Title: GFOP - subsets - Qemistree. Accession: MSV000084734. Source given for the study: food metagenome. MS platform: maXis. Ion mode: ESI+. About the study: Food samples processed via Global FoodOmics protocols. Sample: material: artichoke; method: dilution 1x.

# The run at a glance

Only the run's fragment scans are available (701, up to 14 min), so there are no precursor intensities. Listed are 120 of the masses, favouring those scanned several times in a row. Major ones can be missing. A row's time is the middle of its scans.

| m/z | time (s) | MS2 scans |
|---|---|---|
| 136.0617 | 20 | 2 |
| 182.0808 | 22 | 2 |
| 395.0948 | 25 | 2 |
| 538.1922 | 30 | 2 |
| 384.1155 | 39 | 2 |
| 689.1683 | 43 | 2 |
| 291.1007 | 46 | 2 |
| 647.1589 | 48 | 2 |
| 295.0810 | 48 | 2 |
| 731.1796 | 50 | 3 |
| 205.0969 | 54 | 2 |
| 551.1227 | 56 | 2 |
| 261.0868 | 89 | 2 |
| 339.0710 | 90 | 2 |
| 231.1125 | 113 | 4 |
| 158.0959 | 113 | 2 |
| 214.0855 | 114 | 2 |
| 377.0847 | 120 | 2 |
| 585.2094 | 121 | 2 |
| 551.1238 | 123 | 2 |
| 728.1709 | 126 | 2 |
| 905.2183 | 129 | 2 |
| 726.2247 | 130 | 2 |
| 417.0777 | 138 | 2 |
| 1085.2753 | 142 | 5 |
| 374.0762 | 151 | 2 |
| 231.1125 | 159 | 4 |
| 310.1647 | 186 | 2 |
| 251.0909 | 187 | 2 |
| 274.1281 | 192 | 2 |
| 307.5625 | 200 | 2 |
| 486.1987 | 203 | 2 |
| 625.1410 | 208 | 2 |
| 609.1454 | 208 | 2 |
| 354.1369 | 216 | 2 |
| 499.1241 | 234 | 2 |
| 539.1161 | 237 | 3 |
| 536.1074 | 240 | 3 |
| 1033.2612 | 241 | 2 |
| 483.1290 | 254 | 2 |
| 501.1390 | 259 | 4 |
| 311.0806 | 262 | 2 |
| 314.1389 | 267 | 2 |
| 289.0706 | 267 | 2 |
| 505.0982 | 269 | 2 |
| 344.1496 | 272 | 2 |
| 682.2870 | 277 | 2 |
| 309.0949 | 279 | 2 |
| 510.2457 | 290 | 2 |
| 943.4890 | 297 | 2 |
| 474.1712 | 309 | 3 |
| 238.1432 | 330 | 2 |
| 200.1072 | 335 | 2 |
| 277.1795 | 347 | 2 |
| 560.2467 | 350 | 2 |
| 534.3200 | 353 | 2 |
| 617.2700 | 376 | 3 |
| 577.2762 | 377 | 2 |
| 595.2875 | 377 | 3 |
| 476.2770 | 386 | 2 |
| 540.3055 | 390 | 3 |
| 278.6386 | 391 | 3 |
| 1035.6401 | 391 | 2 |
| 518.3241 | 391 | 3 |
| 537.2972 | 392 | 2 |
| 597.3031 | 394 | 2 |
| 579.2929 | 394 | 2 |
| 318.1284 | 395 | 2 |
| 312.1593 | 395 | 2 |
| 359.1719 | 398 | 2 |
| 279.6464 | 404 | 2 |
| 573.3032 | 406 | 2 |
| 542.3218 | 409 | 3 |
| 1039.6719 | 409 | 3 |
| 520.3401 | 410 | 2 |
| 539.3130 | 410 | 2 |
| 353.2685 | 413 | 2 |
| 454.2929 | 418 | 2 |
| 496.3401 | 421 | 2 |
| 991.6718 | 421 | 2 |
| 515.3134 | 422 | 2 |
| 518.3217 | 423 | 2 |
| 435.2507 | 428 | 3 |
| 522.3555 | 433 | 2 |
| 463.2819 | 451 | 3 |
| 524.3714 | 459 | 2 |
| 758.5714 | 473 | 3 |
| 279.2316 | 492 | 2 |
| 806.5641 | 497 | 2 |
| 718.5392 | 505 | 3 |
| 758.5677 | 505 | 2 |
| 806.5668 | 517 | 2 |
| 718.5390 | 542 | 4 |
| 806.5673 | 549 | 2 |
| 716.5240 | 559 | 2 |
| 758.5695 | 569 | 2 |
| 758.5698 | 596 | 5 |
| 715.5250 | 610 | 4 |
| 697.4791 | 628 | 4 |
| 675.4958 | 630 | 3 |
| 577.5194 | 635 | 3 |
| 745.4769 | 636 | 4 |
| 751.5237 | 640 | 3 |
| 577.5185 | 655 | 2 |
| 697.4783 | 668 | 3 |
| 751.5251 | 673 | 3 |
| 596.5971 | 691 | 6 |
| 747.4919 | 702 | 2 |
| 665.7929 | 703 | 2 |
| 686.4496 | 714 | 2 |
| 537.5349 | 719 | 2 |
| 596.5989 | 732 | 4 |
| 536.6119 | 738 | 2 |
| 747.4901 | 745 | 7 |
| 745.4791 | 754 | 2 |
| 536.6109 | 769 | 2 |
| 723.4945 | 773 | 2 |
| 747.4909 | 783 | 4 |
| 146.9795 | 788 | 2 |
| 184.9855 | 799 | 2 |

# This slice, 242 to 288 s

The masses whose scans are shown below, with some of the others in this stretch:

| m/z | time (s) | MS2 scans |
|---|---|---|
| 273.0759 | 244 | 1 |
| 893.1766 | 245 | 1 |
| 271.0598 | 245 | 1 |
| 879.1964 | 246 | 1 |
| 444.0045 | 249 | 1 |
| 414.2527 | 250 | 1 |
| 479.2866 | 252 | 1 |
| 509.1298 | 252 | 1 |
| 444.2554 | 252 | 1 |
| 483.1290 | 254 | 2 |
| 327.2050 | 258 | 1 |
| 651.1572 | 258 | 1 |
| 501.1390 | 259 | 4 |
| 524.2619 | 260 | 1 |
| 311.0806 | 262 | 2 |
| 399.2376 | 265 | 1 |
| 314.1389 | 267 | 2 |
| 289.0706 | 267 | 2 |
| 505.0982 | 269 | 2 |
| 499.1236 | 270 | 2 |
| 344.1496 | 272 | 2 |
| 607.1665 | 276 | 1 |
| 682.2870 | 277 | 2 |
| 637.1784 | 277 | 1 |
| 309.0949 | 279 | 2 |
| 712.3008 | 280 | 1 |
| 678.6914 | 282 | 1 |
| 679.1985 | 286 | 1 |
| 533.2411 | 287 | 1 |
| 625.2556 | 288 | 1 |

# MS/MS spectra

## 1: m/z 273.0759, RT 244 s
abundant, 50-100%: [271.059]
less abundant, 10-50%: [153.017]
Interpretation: C15H13O5+; most likely C15H12O5 as [M+H]+. No structure assigned.

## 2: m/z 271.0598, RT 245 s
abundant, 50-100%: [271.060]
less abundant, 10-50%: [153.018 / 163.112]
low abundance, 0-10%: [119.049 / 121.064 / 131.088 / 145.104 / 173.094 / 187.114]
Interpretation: Ion formula C15H11O5+; adduct and structure open.

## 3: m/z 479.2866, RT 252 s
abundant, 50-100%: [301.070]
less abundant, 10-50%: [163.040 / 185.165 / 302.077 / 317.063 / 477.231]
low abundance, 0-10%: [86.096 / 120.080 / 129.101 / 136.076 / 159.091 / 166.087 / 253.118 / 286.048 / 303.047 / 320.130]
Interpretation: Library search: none. No formula scored well. Fragments with one fitting formula: 166.087 C9H12NO2+, 159.091 C10H11N2+, 136.076 C8H10NO+, 120.080 C8H10N+.

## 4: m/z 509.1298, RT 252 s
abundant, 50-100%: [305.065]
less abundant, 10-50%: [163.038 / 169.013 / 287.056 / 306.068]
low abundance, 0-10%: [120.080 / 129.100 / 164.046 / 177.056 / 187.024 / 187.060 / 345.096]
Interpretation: C23H25O13+; most likely C23H24O13 as [M+H]+. No structure assigned.
Peaks:
345.096 = C18H17O7+ (C5H8O6 lost)
305.065 = C15H13O7+
287.056 = C15H11O6+
187.060 = C8H11O5+
187.024 = C7H7O6+
169.013 = C7H5O5+
163.038 = C9H7O3+

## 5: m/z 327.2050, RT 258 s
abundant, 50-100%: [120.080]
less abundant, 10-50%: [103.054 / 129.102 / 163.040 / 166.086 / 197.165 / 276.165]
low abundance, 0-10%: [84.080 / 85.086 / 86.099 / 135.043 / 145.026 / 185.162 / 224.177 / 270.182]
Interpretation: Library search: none. Ranked ion formulas (unconfirmed): C20H27N2O2+, score 0.17. Fragments with one fitting formula: 166.086 C9H12NO2+, 120.080 C8H10N+, 103.054 C8H7+, 84.080 C5H10N+. Commonly read as 120.080 (phenylalanine immonium), though other structures fit.

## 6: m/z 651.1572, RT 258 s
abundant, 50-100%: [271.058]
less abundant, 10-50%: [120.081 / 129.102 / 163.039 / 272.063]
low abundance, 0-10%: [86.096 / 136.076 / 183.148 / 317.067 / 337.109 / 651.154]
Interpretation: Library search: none. No formula scored well. Fragments with one fitting formula: 136.076 C8H10NO+, 120.081 C8H10N+.

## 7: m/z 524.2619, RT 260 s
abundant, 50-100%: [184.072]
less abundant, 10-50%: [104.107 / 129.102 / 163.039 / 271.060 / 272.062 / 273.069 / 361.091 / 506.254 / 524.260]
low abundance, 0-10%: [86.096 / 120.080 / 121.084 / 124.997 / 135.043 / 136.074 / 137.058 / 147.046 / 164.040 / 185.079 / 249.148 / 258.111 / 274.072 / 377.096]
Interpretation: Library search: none. No formula scored well. Fragments with one fitting formula: 129.102 C6H13N2O+, 120.080 C8H10N+, 104.107 C5H14NO+, 86.096 C5H12N+. Commonly read as 104.107 (choline), though other structures fit.

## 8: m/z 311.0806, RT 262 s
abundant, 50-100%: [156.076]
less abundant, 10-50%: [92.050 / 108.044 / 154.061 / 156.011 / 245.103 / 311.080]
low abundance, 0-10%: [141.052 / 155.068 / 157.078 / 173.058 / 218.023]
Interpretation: Likely Sulfadimethoxine, COc1cc(NS(=O)(=O)c2ccc(N)cc2)nc(OC)n1 (C12H14N4O4S, [M+H]+). Class: Benzene and substituted derivatives.
Peaks:
311.080 = precursor
245.103 = C12H13N4O2+ (H2O2S lost)
218.023 = C6H8N3O4S+ (piece *S(=O)(=O)Nc1cc(OC)nc(OC)n1)
156.076 = C6H10N3O2+ (piece *Nc1cc(OC)nc(OC)n1)
156.011 = C6H6NO2S+ (piece *S(=O)(=O)c1ccc(N)cc1)
154.061 = C6H8N3O2+ (piece *Nc1cc(OC)nc(OC)n1)
108.044 = C6H6NO+
92.050 = C6H6N+ (piece *c1ccc(N)cc1)
Possible structures for C12H14N4O4S [M+H]+ (probability):
Sulfadimethoxine, COc1cc(NS(=O)(=O)c2ccc(N)cc2)nc(OC)n1 79%
sulphamoprine, COc1cc(OC)nc(NS(=O)(=O)c2ccc(N)cc2)n1 9%
Sulfadoxine, COc1ncnc(NS(=O)(=O)c2ccc(N)cc2)c1OC 5%
other 7%

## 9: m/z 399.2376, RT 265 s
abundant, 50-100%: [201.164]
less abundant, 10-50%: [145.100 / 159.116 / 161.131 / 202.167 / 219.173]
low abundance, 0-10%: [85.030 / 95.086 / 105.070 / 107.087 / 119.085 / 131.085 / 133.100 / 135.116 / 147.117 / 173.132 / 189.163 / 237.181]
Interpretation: C21H35O7+; most likely C21H34O7 as [M+H]+. No structure assigned. Class: Prenol lipids.
Peaks:
219.173 = C15H23O+ (C6H12O6 lost)
201.164 = C15H21+ (C6H14O7 lost)
189.163 = C14H21+
173.132 = C13H17+
159.116 = C12H15+
147.117 = C11H15+
145.100 = C11H13+
135.116 = C10H15+
133.100 = C10H13+
131.085 = C10H11+
119.085 = C9H11+
105.070 = C8H9+

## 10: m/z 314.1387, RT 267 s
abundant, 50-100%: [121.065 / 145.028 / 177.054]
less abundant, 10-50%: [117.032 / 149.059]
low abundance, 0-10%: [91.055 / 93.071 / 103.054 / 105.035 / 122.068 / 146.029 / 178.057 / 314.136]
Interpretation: feruloyltyramine, C18H19NO4, [M+H]+, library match (level 2). SMILES COc1cc(C=CC(=O)NCCc2ccc(O)cc2)ccc1O. Belongs to Benzenoids / Phenols.
Peaks:
314.136 = precursor
177.054 = C10H9O3+ feruloyl acylium
149.059 = C9H9O2+ (piece *C=Cc1ccc(O)c(OC)c1)
145.028 = C9H5O2+ (C9H15NO2 lost)
121.065 = C8H9O+ (piece *CCc1ccc(O)cc1)
117.032 = C8H5O+ (C10H15NO3 lost)
103.054 = C8H7+
93.071 = C7H9+

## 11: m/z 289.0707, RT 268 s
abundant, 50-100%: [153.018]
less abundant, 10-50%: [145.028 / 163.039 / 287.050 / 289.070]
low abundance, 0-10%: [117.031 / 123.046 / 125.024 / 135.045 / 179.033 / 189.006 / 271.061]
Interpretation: Eriodictyol, C15H12O6, [M+H]+, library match (level 2). SMILES O=C1CC(c2ccc(O)c(O)c2)Oc2cc(O)cc(O)c21 Could also be O=C1c2cc(O)cc(O)c2OCC1c1ccc(O)c(O)c1. Compound class: Flavonoids.
Peaks:
289.070 = precursor
179.033 = C9H7O4+ (C6H6O2 lost)
163.039 = C9H7O3+ (C6H6O3 lost)
153.018 = C7H5O4+ (C8H8O2 lost)
145.028 = C9H5O2+ (C6H8O4 lost)

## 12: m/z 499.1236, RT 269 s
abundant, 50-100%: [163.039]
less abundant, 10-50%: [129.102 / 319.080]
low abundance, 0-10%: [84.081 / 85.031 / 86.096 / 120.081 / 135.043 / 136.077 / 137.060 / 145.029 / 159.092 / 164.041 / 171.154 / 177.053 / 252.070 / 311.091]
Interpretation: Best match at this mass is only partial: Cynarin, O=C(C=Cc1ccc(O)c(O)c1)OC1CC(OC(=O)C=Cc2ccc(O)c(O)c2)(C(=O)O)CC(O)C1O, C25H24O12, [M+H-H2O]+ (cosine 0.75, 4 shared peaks). No formula scored well. Fragments with one fitting formula: 120.081 C8H10N+, 86.096 C5H12N+, 84.081 C5H10N+.

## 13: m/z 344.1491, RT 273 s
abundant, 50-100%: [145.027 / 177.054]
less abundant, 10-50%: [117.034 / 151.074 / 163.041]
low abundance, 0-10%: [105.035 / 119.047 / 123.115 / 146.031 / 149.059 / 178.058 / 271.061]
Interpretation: [M+H]+, C19H21NO5, COc1cc(C=CC(O)=NCCc2ccc(O)c(OC)c2)ccc1O, n-feruloyl-3-methoxytyramine [level 2]. Belongs to Phenylpropanoids and polyketides > Cinnamic acids and derivatives.
Peaks:
177.054 = C10H9O3+ (C9H13NO2 lost)
149.059 = C9H9O2+ (C10H13NO3 lost)
117.034 = C8H5O+

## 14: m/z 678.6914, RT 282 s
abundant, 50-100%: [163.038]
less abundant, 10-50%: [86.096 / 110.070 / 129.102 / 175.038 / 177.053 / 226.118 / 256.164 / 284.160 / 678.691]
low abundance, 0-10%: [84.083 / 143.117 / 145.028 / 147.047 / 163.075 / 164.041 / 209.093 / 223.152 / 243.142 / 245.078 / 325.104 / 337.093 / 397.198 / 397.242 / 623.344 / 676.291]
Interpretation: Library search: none. No formula scored well. Fragments with one fitting formula: 110.070 C5H8N3+, 86.096 C5H12N+.

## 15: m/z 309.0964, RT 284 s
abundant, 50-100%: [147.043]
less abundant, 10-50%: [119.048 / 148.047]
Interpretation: [M+H-H2O]+ of C15H18O8; a weak lead is O=C(C=Cc1ccc(O)cc1)OC1C(O)OC(CO)C(O)C1O or something close to it. Class: Cinnamic acids and derivatives.
Peaks:
147.043 = C9H7O2+ (C6H10O5 lost)
119.048 = C8H7O+ (C7H10O6 lost)

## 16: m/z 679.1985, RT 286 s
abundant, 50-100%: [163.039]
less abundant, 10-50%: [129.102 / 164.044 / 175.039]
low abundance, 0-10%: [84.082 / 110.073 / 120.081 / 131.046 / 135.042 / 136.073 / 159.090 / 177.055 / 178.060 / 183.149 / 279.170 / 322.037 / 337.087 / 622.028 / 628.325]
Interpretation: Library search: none. No formula scored well. Fragments with one fitting formula: 129.102 C6H13N2O+, 120.081 C8H10N+.

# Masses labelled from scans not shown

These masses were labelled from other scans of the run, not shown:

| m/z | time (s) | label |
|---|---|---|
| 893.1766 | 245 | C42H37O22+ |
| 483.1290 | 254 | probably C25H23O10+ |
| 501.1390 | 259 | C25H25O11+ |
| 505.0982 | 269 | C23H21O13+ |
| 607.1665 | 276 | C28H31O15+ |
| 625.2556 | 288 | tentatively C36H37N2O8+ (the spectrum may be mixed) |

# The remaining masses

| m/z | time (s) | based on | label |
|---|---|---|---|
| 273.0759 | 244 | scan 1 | probably C15H12O5 [M+H]+ |
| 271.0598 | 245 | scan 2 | probably C15H11O5+ |
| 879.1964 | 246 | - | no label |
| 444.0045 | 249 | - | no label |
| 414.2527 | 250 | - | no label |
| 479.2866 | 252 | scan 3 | no label |
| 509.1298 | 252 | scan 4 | probably C23H24O13 [M+H]+ |
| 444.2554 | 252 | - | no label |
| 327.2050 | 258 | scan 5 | no label |
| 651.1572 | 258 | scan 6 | no label |
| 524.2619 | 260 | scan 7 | no label |
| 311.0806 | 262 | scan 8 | likely Sulfadimethoxine, C12H14N4O4S [M+H]+, often an added standard |
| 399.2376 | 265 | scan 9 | probably C21H34O7 [M+H]+ |
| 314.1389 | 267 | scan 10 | putatively feruloyltyramine, C18H19NO4 [M+H]+ |
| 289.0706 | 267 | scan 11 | putatively Eriodictyol or an isomer, C15H12O6 [M+H]+ |
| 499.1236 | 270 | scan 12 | no label |
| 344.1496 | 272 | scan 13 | putatively n-feruloyl-3-methoxytyramine, C19H21NO5 [M+H]+ |
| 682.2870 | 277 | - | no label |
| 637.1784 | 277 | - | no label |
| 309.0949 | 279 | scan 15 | tentatively O=C(C=Cc1ccc(O)cc1)OC1C(O)OC(CO)C(O)C1O or an isomer, C15H18O8 [M+H-H2O]+ |
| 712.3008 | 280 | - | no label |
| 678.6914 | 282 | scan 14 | no label |
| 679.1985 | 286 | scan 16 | no label |
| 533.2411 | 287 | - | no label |